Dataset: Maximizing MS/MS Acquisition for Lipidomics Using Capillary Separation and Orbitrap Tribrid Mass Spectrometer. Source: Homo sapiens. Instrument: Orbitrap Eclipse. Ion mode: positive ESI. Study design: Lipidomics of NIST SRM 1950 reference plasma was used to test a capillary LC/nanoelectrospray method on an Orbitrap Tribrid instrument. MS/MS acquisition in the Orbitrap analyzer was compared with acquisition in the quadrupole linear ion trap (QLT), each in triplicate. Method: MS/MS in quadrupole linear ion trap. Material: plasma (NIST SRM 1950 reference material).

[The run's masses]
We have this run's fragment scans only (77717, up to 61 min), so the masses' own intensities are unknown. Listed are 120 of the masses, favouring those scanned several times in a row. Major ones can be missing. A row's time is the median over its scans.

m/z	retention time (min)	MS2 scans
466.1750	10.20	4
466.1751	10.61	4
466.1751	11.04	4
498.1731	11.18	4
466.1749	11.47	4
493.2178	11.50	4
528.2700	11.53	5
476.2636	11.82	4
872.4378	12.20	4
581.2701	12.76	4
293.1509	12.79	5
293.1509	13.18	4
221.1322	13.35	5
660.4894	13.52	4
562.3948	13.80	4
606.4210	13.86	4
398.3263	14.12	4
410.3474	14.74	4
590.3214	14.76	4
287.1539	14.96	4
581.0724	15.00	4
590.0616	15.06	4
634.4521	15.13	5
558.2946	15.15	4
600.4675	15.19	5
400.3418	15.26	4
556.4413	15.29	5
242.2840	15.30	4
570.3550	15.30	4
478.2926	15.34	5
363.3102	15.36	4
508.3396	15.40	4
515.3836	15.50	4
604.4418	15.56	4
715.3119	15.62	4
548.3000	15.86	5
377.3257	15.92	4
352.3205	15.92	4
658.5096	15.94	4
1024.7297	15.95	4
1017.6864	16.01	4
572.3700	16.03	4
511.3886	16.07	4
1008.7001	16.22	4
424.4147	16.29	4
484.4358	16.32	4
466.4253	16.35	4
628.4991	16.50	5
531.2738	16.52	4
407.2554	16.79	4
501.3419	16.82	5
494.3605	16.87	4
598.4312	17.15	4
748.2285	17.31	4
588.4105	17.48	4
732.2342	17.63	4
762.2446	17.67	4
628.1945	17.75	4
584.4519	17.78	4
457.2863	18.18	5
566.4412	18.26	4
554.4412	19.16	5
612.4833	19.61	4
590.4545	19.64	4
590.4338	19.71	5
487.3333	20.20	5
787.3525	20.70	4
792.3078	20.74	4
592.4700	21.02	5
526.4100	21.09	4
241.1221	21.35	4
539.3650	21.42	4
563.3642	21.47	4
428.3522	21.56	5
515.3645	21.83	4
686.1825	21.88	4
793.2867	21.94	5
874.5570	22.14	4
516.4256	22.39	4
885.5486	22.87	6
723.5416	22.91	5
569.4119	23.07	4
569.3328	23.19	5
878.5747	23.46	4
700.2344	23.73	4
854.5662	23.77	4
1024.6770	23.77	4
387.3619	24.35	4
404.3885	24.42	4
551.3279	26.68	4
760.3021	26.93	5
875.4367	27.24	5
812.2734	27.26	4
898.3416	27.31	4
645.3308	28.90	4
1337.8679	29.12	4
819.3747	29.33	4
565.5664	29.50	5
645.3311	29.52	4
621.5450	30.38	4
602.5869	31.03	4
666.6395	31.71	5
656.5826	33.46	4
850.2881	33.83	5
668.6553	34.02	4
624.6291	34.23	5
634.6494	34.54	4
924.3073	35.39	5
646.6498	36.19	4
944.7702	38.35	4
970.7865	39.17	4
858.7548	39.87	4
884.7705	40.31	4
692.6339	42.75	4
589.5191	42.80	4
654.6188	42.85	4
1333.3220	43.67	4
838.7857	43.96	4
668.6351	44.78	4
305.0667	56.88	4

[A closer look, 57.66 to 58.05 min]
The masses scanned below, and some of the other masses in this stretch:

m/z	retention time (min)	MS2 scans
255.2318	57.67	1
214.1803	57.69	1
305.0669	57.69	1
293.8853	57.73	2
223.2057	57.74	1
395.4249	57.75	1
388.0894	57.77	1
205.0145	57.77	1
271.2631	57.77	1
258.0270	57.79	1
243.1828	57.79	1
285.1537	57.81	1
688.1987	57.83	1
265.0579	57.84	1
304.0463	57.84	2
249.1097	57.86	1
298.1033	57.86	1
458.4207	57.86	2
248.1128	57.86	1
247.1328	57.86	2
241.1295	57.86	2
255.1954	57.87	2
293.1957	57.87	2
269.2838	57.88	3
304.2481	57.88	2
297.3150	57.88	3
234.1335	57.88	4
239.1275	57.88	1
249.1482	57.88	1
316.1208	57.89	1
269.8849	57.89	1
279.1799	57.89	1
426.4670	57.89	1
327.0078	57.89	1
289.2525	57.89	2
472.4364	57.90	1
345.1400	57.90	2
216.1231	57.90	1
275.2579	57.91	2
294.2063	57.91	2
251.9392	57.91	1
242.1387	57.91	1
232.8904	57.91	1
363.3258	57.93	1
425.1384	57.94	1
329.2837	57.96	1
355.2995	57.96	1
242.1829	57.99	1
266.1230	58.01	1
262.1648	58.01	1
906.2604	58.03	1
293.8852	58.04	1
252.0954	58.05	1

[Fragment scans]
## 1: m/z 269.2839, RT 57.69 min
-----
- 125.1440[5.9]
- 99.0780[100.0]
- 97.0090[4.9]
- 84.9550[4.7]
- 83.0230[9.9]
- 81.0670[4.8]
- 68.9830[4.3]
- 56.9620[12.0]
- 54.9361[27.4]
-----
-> Best ion formula, uncertain: C18H37O+. Much of the strong signal is not assigned to this ion.

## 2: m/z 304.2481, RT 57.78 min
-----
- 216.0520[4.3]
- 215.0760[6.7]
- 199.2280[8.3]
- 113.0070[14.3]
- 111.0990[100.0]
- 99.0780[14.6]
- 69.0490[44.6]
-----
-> Best ion formula, uncertain: C16H34NO4+. This ion alone may not settle the call. Much of the strong signal is not assigned to this ion.

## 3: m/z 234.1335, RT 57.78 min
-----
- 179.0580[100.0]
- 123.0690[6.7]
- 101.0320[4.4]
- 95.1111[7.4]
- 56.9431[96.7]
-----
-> Best ion formula, uncertain: C10H20NO5+. Much of the strong signal is not assigned to this ion.

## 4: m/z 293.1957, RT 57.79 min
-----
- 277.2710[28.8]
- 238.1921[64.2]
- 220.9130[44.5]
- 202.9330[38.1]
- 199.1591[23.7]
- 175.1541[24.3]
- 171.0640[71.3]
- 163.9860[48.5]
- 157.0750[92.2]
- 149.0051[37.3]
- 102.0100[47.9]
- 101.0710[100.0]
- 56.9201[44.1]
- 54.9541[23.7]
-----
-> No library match. No formula scored well.

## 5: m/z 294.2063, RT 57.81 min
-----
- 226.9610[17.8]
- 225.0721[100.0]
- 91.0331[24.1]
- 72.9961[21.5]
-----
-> Best ion formula, uncertain: C17H28NO3+. Much of the strong signal is not assigned to this ion.

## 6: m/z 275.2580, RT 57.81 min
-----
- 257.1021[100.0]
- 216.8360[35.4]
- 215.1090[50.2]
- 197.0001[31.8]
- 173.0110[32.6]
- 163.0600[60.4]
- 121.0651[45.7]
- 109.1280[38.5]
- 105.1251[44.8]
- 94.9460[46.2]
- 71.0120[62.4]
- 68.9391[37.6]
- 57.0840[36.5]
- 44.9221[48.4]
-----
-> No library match. No formula scored well.

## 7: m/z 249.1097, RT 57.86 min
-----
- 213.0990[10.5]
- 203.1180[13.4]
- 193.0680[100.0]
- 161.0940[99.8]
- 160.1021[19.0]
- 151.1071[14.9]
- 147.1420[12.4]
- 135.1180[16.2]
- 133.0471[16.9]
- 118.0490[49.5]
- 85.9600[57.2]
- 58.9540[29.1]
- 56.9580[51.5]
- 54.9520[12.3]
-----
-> Best ion formula, uncertain: C12H18NaO4+. Much of the strong signal is not assigned to this ion.

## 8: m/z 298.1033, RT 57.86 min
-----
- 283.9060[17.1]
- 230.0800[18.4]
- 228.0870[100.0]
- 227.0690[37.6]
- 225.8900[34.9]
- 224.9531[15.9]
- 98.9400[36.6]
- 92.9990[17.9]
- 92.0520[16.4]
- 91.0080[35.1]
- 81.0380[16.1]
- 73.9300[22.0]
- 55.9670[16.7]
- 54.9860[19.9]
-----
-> Best ion formula, uncertain: C12H16N3O6+. Much of the strong signal is not assigned to this ion.

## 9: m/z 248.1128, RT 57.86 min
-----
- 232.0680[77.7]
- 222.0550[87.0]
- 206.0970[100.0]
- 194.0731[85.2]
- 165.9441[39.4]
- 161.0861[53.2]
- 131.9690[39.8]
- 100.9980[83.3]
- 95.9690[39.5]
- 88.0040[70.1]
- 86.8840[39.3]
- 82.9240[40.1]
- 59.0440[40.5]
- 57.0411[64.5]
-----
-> Best ion formula, uncertain: C10H18NO6+. Much of the strong signal is not assigned to this ion.

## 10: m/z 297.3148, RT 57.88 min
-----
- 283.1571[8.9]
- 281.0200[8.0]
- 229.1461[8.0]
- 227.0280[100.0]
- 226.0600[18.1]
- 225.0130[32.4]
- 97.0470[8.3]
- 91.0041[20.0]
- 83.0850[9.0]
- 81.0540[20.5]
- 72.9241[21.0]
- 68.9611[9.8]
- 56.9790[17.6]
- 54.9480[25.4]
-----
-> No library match. No formula scored well.

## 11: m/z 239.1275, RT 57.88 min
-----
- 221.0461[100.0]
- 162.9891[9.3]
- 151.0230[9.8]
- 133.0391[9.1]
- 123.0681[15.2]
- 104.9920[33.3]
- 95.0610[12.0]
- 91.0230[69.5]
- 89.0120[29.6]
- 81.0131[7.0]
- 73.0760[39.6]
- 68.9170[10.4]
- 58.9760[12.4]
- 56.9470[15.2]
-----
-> Best ion formula, uncertain: C13H19O4+. This scan alone may not settle the call. Much of the strong signal is not assigned to this ion.

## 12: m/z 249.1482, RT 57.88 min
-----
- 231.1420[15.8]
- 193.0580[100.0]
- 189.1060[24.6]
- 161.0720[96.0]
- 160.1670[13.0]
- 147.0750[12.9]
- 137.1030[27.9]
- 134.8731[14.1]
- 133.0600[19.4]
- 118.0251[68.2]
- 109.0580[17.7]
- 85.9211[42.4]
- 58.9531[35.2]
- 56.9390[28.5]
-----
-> Best ion formula, uncertain: C15H21O3+. This scan alone may not settle the call. Much of the strong signal is not assigned to this ion.

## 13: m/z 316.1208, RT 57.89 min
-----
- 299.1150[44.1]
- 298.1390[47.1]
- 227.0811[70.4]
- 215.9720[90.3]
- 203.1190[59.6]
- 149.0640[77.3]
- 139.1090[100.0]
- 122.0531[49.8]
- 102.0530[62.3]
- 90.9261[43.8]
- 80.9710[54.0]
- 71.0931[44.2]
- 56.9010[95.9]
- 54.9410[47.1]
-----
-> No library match. No formula scored well.

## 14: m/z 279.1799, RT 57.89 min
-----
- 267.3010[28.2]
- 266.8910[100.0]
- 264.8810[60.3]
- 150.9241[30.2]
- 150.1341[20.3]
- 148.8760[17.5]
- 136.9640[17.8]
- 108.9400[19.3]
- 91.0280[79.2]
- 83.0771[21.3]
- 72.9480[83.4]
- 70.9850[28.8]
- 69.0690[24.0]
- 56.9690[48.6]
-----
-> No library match. No formula scored well.

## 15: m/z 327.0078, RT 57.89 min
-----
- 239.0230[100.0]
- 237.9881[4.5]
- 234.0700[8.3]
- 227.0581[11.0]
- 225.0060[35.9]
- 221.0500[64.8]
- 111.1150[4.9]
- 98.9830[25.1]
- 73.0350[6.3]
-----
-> Best ion formula, uncertain: C9H19Cl3O4P+.

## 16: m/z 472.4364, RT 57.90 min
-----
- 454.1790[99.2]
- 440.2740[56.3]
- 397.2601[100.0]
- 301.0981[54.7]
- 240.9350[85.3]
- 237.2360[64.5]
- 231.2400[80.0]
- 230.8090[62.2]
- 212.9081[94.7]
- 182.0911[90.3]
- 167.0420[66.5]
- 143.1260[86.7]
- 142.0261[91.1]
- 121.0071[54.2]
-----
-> Best ion formula, uncertain: C28H58NO4+. Much of the strong signal is not assigned to this ion.

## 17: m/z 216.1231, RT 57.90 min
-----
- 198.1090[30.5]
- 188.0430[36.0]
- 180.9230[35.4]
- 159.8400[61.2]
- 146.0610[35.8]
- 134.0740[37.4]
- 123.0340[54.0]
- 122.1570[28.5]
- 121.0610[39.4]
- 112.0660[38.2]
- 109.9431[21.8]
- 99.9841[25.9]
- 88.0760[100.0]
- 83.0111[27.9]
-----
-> Ion C10H18NO4+, likely [M+H]+ of C10H17NO4; structure open.

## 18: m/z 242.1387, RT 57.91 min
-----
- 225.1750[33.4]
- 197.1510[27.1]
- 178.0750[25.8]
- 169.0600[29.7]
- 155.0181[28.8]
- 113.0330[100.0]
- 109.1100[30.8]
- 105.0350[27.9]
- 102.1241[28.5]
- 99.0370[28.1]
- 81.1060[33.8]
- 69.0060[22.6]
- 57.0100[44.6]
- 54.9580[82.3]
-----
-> Best ion formula, uncertain: C12H20NO4+. Much of the strong signal is not assigned to this ion.

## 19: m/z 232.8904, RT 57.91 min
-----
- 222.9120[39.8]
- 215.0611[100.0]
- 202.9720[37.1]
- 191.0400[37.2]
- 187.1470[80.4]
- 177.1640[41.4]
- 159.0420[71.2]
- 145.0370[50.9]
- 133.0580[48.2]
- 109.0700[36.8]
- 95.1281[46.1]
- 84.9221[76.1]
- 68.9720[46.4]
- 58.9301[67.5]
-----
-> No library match. No formula scored well.

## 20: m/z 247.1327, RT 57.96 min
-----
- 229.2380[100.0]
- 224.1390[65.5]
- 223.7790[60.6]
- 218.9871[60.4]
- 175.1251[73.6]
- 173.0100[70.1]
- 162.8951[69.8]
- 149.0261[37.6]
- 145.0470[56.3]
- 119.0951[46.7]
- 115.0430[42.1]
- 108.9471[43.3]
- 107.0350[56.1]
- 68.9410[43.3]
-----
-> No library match. No formula scored well.

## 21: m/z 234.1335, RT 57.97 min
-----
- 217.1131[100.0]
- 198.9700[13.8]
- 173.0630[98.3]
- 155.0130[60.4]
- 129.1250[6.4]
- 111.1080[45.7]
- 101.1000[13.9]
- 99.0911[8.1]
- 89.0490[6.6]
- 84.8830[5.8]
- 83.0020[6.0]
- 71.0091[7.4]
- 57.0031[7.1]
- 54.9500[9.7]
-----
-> Best ion formula, uncertain: C10H20NO5+. Much of the strong signal is not assigned to this ion.

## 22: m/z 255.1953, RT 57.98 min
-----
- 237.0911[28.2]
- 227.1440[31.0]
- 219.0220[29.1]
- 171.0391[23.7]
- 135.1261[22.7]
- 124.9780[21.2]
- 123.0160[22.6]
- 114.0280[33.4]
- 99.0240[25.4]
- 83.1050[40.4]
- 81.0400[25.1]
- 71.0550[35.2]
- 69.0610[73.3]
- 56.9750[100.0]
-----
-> Best ion formula, uncertain: C15H27O3+. Much of the strong signal is not assigned to this ion.

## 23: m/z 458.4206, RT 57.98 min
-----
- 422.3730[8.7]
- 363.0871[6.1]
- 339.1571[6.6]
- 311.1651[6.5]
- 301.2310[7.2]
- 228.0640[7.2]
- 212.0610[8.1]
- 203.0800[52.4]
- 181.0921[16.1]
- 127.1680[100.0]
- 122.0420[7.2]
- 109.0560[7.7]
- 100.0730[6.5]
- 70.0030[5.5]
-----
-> Best ion formula, uncertain: C27H56NO4+. Much of the strong signal is not assigned to this ion.

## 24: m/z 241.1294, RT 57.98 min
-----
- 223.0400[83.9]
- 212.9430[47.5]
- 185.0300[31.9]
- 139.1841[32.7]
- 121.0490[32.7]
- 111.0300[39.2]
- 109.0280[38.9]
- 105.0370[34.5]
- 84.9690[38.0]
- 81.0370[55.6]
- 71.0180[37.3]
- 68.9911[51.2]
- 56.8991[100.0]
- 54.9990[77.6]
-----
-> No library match. No formula scored well.

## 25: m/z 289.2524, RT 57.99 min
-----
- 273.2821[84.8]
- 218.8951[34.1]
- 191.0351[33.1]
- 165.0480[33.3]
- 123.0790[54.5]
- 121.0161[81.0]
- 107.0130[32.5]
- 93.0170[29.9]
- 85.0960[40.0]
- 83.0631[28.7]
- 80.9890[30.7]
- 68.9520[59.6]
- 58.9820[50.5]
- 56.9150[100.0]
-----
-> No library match. No formula scored well.

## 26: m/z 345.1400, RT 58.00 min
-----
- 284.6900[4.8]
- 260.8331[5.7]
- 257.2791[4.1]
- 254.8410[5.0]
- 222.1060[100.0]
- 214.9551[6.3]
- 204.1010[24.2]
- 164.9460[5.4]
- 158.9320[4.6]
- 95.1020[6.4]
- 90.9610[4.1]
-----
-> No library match. Ranked ion formulas (unconfirmed): C16H26ClN2O2S+, score 0.08.

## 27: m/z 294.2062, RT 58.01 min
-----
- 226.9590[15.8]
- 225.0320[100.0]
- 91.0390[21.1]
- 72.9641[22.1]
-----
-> Best ion formula, uncertain: C17H28NO3+. Much of the strong signal is not assigned to this ion.

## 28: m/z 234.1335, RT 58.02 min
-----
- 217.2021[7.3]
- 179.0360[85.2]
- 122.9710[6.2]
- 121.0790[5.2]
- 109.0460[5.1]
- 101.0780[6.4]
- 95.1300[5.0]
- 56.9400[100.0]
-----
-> Best ion formula, uncertain: C10H20NO5+. Much of the strong signal is not assigned to this ion.

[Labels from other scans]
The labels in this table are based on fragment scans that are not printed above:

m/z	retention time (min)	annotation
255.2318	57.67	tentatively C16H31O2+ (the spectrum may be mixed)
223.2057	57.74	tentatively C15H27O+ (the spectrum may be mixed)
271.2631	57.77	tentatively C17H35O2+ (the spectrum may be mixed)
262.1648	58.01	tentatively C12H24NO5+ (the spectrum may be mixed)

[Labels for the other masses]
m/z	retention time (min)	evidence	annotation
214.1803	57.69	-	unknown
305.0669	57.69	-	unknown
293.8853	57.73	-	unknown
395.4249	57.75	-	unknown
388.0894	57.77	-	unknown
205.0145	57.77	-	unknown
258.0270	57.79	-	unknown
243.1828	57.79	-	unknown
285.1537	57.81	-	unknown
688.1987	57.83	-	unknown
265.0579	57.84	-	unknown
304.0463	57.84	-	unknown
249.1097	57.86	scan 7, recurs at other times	tentatively C12H18NaO4+ (the spectrum may be mixed) (perhaps background, or a peak's tail)
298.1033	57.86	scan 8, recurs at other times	tentatively C12H16N3O6+ (the spectrum may be mixed) (perhaps background, or a peak's tail)
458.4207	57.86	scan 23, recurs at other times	tentatively C27H56NO4+ (the spectrum may be mixed) (perhaps background, or a peak's tail)
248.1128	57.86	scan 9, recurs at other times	tentatively C10H18NO6+ (the spectrum may be mixed) (perhaps background, or a peak's tail)
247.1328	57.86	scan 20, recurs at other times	unknown (perhaps background, or a peak's tail)
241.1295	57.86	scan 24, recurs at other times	unknown (perhaps background, or a peak's tail)
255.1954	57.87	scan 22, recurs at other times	tentatively C15H27O3+ (the spectrum may be mixed) (perhaps background, or a peak's tail)
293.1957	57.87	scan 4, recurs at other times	unknown (perhaps background, or a peak's tail)
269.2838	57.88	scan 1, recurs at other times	tentatively C18H37O+ (the spectrum may be mixed) (perhaps background, or a peak's tail)
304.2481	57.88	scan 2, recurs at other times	tentatively C16H34NO4+ (the spectrum may be mixed) (perhaps background, or a peak's tail)
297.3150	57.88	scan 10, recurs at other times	unknown (perhaps background, or a peak's tail)
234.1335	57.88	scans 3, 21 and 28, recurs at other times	tentatively C10H20NO5+ (the spectrum may be mixed) (perhaps background, or a peak's tail)
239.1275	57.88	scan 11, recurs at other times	tentatively C13H19O4+ (the spectrum may be mixed) (perhaps background, or a peak's tail)
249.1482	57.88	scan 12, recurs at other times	tentatively C15H21O3+ (the spectrum may be mixed) (perhaps background, or a peak's tail)
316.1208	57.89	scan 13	unknown
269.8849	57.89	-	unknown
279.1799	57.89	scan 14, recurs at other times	unknown (perhaps background, or a peak's tail)
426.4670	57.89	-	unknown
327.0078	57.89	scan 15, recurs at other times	tentatively C9H19Cl3O4P+ (perhaps background, or a peak's tail)
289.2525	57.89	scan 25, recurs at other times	unknown (perhaps background, or a peak's tail)
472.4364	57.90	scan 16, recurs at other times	tentatively C28H58NO4+ (the spectrum may be mixed) (perhaps background, or a peak's tail)
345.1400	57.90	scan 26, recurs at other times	unknown (perhaps background, or a peak's tail)
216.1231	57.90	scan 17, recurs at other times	probably C10H17NO4 [M+H]+ (perhaps background, or a peak's tail)
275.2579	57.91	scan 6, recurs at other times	unknown (perhaps background, or a peak's tail)
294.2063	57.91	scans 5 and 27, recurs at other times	tentatively C17H28NO3+ (the spectrum may be mixed) (perhaps background, or a peak's tail)
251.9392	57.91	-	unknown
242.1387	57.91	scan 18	tentatively C12H20NO4+ (the spectrum may be mixed)
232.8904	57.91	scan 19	unknown
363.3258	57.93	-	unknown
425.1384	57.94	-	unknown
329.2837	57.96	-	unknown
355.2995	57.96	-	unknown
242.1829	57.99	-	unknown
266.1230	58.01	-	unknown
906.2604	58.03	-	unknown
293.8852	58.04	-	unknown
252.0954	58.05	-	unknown